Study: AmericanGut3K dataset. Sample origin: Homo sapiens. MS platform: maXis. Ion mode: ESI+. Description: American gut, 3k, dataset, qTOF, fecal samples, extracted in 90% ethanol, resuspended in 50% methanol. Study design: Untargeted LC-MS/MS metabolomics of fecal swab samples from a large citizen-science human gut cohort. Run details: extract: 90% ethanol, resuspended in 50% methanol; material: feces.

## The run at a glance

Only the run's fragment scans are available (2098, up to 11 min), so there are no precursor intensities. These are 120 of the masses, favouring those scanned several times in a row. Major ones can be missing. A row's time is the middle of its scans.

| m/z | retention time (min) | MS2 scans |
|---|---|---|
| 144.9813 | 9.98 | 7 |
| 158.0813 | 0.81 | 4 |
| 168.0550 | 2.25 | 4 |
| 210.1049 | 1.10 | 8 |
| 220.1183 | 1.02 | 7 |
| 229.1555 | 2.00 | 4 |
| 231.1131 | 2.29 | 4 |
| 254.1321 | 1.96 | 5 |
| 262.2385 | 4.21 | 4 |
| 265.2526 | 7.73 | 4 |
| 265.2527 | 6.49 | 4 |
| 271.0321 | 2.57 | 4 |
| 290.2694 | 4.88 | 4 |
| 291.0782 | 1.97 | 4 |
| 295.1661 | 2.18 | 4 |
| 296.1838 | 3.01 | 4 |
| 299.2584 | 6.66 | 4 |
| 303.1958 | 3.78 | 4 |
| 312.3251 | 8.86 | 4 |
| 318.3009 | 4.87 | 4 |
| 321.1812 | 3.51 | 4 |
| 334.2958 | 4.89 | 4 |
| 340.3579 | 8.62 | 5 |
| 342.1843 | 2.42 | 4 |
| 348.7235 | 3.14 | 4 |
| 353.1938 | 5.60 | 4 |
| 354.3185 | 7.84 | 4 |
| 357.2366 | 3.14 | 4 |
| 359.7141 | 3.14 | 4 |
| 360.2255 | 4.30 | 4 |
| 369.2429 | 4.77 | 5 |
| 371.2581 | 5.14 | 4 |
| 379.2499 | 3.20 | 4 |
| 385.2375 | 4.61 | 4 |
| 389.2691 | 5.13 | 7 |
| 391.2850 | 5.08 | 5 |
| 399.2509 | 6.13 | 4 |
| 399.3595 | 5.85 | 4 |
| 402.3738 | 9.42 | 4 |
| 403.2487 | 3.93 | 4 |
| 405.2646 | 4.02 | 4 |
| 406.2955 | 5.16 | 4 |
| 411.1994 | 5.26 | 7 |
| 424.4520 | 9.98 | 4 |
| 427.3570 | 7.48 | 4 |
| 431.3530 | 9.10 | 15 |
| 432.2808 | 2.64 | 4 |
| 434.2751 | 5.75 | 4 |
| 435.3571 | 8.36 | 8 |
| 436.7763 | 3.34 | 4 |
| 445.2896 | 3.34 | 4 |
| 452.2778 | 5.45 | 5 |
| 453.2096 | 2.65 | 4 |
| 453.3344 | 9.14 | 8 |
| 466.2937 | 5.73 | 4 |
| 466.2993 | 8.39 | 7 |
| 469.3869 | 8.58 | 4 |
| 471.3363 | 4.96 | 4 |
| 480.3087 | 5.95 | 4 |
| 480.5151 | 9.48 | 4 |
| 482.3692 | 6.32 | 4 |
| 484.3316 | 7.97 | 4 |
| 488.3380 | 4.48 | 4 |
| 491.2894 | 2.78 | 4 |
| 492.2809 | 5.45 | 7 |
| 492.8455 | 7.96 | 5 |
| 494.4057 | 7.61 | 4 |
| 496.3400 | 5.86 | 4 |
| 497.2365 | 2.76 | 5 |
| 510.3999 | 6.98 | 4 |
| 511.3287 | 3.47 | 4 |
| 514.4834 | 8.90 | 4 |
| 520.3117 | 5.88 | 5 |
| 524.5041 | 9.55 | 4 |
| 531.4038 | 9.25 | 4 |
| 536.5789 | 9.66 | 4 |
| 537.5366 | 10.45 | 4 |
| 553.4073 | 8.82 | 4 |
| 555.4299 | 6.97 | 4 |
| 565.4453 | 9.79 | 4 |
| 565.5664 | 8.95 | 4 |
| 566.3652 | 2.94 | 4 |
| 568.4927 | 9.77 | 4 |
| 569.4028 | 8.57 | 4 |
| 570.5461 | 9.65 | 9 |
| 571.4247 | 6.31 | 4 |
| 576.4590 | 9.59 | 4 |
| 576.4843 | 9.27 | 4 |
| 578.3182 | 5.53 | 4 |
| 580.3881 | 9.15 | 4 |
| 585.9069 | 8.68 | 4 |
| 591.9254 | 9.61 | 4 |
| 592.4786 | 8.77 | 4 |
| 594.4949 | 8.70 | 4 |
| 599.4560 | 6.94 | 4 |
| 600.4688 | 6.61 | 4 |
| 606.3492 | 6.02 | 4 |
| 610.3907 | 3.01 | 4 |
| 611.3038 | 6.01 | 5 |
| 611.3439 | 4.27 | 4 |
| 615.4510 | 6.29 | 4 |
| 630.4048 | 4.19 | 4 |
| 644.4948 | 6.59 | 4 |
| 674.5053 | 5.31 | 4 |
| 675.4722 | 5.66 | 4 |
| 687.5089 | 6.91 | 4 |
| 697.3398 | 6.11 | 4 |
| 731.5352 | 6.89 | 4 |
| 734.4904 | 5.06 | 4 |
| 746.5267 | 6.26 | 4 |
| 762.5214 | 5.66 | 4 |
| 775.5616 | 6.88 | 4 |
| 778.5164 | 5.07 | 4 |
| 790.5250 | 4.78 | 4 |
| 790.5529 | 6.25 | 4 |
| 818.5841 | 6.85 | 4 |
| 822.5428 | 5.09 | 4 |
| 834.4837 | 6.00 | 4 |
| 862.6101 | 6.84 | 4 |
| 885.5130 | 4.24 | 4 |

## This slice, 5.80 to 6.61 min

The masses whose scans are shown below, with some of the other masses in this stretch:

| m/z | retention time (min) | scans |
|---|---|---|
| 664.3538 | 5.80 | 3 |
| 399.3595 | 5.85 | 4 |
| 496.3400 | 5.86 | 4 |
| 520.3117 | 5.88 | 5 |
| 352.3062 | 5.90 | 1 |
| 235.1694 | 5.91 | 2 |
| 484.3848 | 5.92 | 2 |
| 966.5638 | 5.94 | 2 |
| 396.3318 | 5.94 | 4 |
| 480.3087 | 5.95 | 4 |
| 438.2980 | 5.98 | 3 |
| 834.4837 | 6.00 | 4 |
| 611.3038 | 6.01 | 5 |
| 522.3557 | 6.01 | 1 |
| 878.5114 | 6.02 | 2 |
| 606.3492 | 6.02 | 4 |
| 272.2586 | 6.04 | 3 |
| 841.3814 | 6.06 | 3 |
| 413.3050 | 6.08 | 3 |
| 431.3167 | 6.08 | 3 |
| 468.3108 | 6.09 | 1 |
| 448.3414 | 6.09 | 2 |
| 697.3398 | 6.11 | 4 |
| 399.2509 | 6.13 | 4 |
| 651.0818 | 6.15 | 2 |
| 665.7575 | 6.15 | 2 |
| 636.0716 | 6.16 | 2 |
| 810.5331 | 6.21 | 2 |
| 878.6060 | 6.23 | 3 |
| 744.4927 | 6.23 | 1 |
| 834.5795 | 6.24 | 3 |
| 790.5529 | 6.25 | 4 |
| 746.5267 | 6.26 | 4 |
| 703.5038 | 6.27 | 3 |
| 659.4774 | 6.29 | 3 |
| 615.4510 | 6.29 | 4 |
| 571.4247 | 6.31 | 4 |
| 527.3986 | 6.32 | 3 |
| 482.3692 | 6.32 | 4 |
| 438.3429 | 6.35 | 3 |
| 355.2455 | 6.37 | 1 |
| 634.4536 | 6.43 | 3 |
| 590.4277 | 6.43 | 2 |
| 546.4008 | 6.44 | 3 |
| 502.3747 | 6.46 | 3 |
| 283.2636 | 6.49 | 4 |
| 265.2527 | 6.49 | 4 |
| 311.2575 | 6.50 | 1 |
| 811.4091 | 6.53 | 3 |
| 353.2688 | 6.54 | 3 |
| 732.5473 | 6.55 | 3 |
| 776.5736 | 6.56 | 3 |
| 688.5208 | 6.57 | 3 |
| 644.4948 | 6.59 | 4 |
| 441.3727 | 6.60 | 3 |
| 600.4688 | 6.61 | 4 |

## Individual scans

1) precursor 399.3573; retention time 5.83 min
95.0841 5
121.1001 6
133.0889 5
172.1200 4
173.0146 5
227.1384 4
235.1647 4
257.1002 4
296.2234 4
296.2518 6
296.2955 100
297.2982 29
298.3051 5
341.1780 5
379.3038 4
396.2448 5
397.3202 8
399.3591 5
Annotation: Ion C23H47N2O3+, likely [M+H]+ of C23H46N2O3; structure open. Likely class: Carboxylic acids and derivatives.
Possible structures for C23H46N2O3 [M+H]+ (probability):
pendecamaine, CCCCCCCCCCCCCCCC(=O)NCCC[N+](C)(C)CC(=O)[O-]: 0.49
none of these: 0.51
Fragment ions:
m/z 399.3591 C23H47N2O3+ (precursor)
m/z 296.2955 C19H38NO+
m/z 121.1001 C9H13+

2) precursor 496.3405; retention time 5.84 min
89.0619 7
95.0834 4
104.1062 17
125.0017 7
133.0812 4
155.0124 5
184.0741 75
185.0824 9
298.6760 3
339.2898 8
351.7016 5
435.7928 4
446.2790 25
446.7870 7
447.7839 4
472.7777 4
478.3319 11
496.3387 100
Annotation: Fragments are those of a lysophosphatidylcholine. Mass fits LPC 16:0, C24H50NO7P, as [M+H]+.
Fragment ions:
m/z 496.3387 C24H51NO7P+ (precursor)
m/z 339.2898 C21H39O3+
m/z 185.0824 C12H11NO+•
m/z 184.0741 C5H15NO4P+
m/z 104.1062 C5H14NO+

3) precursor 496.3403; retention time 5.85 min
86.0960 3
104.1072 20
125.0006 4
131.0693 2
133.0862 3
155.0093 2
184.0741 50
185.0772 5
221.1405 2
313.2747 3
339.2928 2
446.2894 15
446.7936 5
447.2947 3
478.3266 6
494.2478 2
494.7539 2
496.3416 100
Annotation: lysophosphatidylcholine; LPC 16:0; C24H50NO7P; [M+H]+.
Fragment ions:
m/z 496.3416 C24H51NO7P+ (precursor)
m/z 478.3266 C24H49NO6P+ (loss of H2O)
m/z 313.2747 C19H37O3+
m/z 184.0741 C5H15NO4P+
m/z 104.1072 C5H14NO+
m/z 86.0960 C5H12N+

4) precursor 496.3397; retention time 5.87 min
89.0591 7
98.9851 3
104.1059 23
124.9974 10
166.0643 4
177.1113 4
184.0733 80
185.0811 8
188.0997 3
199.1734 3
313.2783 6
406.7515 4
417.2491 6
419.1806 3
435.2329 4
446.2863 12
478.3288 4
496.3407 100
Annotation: Lipid: LPC 16:0 (C24H50NO7P, [M+H]+).
Fragment ions:
m/z 496.3407 C24H51NO7P+ (precursor)
m/z 478.3288 C24H49NO6P+ (loss of H2O)
m/z 185.0811 C9H13O4+
m/z 184.0733 C5H15NO4P+
m/z 166.0643 C12H8N+
m/z 104.1059 C5H14NO+

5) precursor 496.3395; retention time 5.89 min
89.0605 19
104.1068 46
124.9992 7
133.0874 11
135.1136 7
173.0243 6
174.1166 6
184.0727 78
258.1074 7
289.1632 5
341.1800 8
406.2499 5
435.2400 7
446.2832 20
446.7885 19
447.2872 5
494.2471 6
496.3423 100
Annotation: Composition C24H51NO7P+; not identified further.
Fragment ions:
m/z 496.3423 C24H51NO7P+ (precursor)
m/z 184.0727 C5H15NO4P+
m/z 124.9992 C2H6O4P+
m/z 104.1068 C5H14NO+

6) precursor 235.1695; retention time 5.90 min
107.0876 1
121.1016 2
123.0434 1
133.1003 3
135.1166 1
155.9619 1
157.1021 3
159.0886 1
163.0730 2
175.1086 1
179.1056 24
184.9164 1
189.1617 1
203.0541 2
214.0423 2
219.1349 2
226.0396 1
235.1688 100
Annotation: Ion C15H23O2+, likely [M+H]+ of C15H22O2; structure open.
Fragment ions:
m/z 235.1688 C15H23O2+ (precursor)
m/z 179.1056 C11H15O2+ (loss of C4H8)
m/z 135.1166 C10H15+
m/z 133.1003 C10H13+
m/z 123.0434 C7H7O2+
m/z 121.1016 C9H13+

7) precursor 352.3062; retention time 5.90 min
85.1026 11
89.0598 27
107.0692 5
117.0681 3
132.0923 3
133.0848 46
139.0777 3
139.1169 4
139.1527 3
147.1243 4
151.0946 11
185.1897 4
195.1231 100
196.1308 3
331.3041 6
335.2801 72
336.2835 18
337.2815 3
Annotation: Ion C18H42NO5+, likely [M+NH4]+ of C18H38O5; structure open.
Possible structures for C18H38O5 [M+NH4]+ (probability):
2-[2-[2-(2-decoxyethoxy)ethoxy]ethoxy]ethanol, CCCCCCCCCCOCCOCCOCCOCCO: 0.37
2-[2-[2-[2-(8-methylnonoxy)ethoxy]ethoxy]ethoxy]ethanol, CC(C)CCCCCCCOCCOCCOCCOCCO: 0.05
none of these: 0.58
Fragment ions:
m/z 335.2801 C18H39O5+ (loss of NH3)
m/z 195.1231 C8H19O5+
m/z 107.0692 C4H11O3+

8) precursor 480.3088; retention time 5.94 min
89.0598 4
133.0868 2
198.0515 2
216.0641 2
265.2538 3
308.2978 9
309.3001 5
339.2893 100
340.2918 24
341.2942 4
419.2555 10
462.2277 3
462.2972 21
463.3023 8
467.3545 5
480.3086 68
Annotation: Level 3: LPE 18:1 | C23H46NO7P | [M+H]+.
Fragment ions:
m/z 480.3086 C23H47NO7P+ (precursor)
m/z 462.2972 C23H45NO6P+ (loss of H2O)
m/z 419.2555 C21H40O6P+ (loss of C2H7NO)
m/z 339.2893 C21H39O3+

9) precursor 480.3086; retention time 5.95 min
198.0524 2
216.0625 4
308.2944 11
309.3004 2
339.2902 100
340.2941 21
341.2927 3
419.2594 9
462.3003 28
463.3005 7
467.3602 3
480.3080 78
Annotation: lysophosphatidylethanolamine; LPE 18:1; C23H46NO7P; [M+H]+.
Fragment ions:
m/z 480.3080 C23H47NO7P+ (precursor)
m/z 339.2902 C21H39O3+
m/z 308.2944 C20H38NO+
m/z 216.0625 C5H15NO6P+

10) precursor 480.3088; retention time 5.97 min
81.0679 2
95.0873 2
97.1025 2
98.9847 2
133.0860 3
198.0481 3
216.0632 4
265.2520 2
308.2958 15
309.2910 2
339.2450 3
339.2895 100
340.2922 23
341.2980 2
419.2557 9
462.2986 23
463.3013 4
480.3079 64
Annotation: LPE 18:1, C23H46NO7P, [M+H]+; lysophosphatidylethanolamine by its class-specific fragments.
Fragment ions:
m/z 480.3079 C23H47NO7P+ (precursor)
m/z 462.2986 C23H45NO6P+ (loss of H2O)
m/z 419.2557 C21H40O6P+ (loss of C2H7NO)
m/z 339.2895 C21H39O3+
m/z 308.2958 C20H38NO+
m/z 216.0632 C5H15NO6P+

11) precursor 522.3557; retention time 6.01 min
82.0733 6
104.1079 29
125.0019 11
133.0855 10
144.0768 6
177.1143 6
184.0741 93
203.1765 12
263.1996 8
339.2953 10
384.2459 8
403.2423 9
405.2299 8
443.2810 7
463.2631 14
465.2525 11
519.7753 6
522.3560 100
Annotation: [M+H]+ of LPC 18:1, C26H52NO7P (rule-based lipid annotation).
Fragment ions:
m/z 522.3560 C26H53NO7P+ (precursor)
m/z 263.1996 C17H27O2+

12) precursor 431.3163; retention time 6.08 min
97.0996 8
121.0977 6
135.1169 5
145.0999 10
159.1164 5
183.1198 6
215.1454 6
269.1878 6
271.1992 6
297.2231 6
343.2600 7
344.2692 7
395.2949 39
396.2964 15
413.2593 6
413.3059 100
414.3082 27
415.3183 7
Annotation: Composition C27H43O4+; not identified further.
Fragment ions:
m/z 413.3059 C27H41O3+ (loss of H2O)
m/z 395.2949 C27H39O2+ (loss of 2 H2O)
m/z 269.1878 C19H25O+
m/z 159.1164 C12H15+
m/z 145.0999 C11H13+
m/z 135.1169 C10H15+

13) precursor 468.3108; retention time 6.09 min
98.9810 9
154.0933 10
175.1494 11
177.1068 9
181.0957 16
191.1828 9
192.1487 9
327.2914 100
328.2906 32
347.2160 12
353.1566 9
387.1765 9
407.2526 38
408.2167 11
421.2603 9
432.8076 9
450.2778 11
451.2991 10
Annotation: Level 3: LPE 17:0 | C22H46NO7P | [M+H]+. The spectrum gives chain length, not branching or attachment site.
Fragment ions:
m/z 407.2526 C20H40O6P+ (loss of C2H7NO)

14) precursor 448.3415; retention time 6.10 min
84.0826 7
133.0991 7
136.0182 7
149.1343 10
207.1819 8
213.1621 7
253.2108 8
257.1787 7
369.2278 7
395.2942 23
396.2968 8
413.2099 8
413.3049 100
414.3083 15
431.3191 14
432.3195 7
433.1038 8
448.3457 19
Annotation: Composition C27H46NO4+; not identified further. Likely class: Steroids and steroid derivatives.
Fragment ions:
m/z 448.3457 C27H46NO4+ (precursor)
m/z 413.3049 C27H41O3+ (loss of H2O + NH3)
m/z 395.2942 C27H39O2+ (loss of 2 H2O + NH3)
m/z 213.1621 C16H21+

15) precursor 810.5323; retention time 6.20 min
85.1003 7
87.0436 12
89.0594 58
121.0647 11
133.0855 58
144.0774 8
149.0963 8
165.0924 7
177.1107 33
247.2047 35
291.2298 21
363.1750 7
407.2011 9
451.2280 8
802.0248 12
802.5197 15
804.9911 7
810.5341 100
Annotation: Fragments with one fitting formula: 149.0963 C10H13O+, 89.0594 C4H9O2+, 87.0436 C4H7O2+, 85.1003 C6H13+. Commonly read as 89.0594 (polyethylene glycol unit), though other structures fit. Formula: undetermined. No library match.

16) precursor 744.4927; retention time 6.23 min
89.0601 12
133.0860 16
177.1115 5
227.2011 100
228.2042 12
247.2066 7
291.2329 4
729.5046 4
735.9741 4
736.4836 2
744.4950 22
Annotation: Fragments with one fitting formula: 133.0860 C6H13O3+, 89.0601 C4H9O2+. Commonly read as 133.0860 (polyethylene glycol unit), though other structures fit. Formula: undetermined. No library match.

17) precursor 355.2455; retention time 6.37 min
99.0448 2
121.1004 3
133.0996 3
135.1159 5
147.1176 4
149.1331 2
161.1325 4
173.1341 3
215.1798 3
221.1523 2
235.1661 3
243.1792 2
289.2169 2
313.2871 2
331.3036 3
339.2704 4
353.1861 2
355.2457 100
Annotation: Fragments with one fitting formula: 161.1325 C12H17+, 149.1331 C11H17+, 147.1176 C11H15+, 135.1159 C10H15+, 121.1004 C9H13+, 99.0448 C5H7O2+. Formula: undetermined. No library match.

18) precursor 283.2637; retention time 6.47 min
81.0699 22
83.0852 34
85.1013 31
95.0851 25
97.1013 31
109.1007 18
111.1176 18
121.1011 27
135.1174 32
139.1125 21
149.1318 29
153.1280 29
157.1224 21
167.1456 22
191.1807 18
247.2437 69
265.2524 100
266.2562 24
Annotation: Composition C18H35O2+; not identified further.
Fragment ions:
m/z 265.2524 C18H33O+ (loss of H2O)
m/z 157.1224 C9H17O2+
m/z 153.1280 C10H17O+
m/z 149.1318 C11H17+
m/z 135.1174 C10H15+
m/z 121.1011 C9H13+
m/z 111.1176 C8H15+
m/z 109.1007 C8H13+
m/z 97.1013 C7H13+
m/z 95.0851 C7H11+
m/z 85.1013 C6H13+
m/z 83.0852 C6H11+
m/z 81.0699 C6H9+

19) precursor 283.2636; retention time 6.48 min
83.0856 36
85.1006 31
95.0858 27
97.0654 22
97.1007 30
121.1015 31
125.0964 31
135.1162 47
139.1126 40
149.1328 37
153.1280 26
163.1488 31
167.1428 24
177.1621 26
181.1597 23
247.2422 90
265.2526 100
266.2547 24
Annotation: Composition C18H35O2+; not identified further.
Fragment ions:
m/z 265.2526 C18H33O+ (loss of H2O)
m/z 247.2422 C18H31+ (loss of 2 H2O)
m/z 167.1428 C11H19O+
m/z 153.1280 C10H17O+
m/z 149.1328 C11H17+
m/z 135.1162 C10H15+
m/z 125.0964 C8H13O+
m/z 121.1015 C9H13+
m/z 97.1007 C7H13+
m/z 97.0654 C6H9O+
m/z 95.0858 C7H11+
m/z 85.1006 C6H13+
m/z 83.0856 C6H11+

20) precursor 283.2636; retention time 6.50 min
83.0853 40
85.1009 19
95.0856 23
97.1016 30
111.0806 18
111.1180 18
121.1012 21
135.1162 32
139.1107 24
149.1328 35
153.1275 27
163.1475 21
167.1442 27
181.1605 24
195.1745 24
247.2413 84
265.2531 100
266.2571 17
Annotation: Composition C18H35O2+; not identified further.
Fragment ions:
m/z 265.2531 C18H33O+ (loss of H2O)
m/z 247.2413 C18H31+ (loss of 2 H2O)
m/z 195.1745 C13H23O+ (loss of C5H12O)
m/z 153.1275 C10H17O+
m/z 149.1328 C11H17+
m/z 139.1107 C9H15O+
m/z 135.1162 C10H15+
m/z 121.1012 C9H13+
m/z 111.0806 C7H11O+
m/z 97.1016 C7H13+
m/z 95.0856 C7H11+
m/z 85.1009 C6H13+
m/z 83.0853 C6H11+

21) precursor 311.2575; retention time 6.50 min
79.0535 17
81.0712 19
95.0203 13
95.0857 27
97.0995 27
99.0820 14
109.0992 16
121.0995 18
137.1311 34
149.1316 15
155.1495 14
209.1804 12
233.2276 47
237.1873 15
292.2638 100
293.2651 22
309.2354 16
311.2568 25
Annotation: Composition C19H35O3+; not identified further. This scan alone may not settle the call. Some main peaks are unassigned, so the spectrum may be mixed.

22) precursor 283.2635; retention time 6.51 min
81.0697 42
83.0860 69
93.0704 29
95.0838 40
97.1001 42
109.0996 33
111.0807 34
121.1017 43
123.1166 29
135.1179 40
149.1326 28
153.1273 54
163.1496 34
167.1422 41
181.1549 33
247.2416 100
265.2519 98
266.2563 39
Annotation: Composition C18H35O2+; not identified further.
Fragment ions:
m/z 265.2519 C18H33O+ (loss of H2O)
m/z 247.2416 C18H31+ (loss of 2 H2O)
m/z 167.1422 C11H19O+
m/z 153.1273 C10H17O+
m/z 149.1326 C11H17+
m/z 123.1166 C9H15+
m/z 121.1017 C9H13+
m/z 111.0807 C7H11O+
m/z 97.1001 C7H13+
m/z 93.0704 C7H9+
m/z 83.0860 C6H11+
m/z 81.0697 C6H9+

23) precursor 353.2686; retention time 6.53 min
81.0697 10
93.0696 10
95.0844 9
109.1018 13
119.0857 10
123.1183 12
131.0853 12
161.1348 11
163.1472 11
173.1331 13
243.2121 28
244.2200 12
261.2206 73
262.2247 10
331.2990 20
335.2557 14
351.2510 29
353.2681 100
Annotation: Probably MG 18:3, C21H36O4, as [M+H]+.
Fragment ions:
m/z 353.2681 C21H37O4+ (precursor)
m/z 335.2557 C21H35O3+ (loss of H2O)
m/z 261.2206 C18H29O+ (loss of C3H8O3)
m/z 173.1331 C13H17+
m/z 163.1472 C12H19+
m/z 131.0853 C10H11+
m/z 119.0857 C9H11+
m/z 109.1018 C8H13+
m/z 95.0844 C7H11+
m/z 93.0696 C7H9+
m/z 81.0697 C6H9+

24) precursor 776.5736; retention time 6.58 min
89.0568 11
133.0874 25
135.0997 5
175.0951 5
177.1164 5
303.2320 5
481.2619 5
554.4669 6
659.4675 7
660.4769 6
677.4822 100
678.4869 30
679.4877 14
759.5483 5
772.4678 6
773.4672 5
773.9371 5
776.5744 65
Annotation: Tentative composition C38H82NO14+. This scan alone may not settle the call.
Fragment ions:
m/z 776.5744 C38H82NO14+ (precursor)
m/z 759.5483 C38H79O14+ (loss of NH3)
m/z 677.4822 C36H69O11+
m/z 659.4675 C36H67O10+
m/z 303.2320 C20H31O2+
m/z 175.0951 C8H15O4+

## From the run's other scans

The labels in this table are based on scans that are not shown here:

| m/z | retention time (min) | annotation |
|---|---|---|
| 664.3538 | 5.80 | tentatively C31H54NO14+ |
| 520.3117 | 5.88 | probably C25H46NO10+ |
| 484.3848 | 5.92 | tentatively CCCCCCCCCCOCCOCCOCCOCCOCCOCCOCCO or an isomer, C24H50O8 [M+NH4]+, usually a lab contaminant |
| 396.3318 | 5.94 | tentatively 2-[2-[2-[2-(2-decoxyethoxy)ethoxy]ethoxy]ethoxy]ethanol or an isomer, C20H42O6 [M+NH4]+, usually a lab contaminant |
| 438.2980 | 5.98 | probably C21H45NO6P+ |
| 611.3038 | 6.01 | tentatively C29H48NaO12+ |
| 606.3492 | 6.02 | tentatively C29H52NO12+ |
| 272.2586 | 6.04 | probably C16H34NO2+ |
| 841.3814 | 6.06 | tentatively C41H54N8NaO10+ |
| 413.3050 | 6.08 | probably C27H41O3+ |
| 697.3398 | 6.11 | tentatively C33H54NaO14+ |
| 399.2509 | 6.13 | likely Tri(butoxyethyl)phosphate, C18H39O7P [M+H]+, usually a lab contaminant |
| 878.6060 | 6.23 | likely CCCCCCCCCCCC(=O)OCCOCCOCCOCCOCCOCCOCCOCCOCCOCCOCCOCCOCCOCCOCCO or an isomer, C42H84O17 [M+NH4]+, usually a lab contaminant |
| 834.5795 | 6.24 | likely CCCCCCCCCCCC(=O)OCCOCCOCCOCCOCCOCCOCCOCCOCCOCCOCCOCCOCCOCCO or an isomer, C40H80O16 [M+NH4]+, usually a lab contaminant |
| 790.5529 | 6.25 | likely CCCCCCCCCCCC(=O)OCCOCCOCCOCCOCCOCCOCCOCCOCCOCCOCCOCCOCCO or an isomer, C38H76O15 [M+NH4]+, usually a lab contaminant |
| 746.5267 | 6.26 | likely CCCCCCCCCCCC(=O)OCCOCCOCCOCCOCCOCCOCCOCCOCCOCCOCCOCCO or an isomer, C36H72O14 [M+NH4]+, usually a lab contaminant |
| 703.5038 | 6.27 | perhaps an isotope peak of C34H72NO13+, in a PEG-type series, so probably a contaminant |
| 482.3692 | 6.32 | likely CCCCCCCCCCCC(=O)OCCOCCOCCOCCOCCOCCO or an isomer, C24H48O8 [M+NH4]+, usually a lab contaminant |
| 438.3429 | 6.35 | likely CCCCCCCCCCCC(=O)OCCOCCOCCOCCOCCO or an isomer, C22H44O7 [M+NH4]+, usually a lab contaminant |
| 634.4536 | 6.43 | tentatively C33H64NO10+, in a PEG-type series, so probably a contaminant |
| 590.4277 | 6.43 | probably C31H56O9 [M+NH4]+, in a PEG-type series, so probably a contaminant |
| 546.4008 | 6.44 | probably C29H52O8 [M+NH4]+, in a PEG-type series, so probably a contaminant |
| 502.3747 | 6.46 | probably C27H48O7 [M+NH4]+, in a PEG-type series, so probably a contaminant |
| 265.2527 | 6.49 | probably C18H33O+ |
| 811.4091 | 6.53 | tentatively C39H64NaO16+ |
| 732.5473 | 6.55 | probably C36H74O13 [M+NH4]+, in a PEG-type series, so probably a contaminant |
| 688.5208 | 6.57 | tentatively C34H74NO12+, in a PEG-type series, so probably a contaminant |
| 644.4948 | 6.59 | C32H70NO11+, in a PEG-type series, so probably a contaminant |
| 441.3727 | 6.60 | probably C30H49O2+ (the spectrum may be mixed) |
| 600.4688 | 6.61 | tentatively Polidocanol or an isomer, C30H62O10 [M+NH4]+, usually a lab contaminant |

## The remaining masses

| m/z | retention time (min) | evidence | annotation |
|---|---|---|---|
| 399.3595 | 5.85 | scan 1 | probably C23H46N2O3 [M+H]+ |
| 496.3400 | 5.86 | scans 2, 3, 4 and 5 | LPC 16:0, C24H50NO7P [M+H]+ |
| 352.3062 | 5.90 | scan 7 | probably C18H38O5 [M+NH4]+, in a PEG-type series, so probably a contaminant |
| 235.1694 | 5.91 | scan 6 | probably C15H22O2 [M+H]+ |
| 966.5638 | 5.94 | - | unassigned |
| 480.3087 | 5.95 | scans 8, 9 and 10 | LPE 18:1, C23H46NO7P [M+H]+ |
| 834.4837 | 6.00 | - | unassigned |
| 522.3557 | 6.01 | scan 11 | LPC 18:1, C26H52NO7P [M+H]+ |
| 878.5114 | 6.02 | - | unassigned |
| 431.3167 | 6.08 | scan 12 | C27H43O4+ |
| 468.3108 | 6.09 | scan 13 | LPE 17:0, C22H46NO7P [M+H]+ |
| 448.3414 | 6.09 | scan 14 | C27H46NO4+ |
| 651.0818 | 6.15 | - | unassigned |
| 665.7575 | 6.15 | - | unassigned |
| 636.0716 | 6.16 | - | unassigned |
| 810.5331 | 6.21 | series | probably a PEG-type polymer or detergent, one of a series with steps of C2H4O |
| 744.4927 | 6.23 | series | probably a PEG-type polymer or detergent, one of a series with steps of C2H4O |
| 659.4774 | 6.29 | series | probably a PEG-type polymer or detergent, one of a series with steps of C2H4O |
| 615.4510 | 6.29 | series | probably a PEG-type polymer or detergent, one of a series with steps of C2H4O |
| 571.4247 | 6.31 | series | probably a PEG-type polymer or detergent, one of a series with steps of C2H4O |
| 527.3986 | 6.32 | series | probably a PEG-type polymer or detergent, one of a series with steps of C2H4O |
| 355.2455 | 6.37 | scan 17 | unassigned |
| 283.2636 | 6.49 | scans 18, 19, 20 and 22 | C18H35O2+ |
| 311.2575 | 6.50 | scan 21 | probably C19H35O3+ (the spectrum may be mixed) |
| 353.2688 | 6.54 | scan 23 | likely MG 18:3, C21H36O4 [M+H]+ |
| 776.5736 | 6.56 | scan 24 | tentatively C38H82NO14+, in a PEG-type series, so probably a contaminant |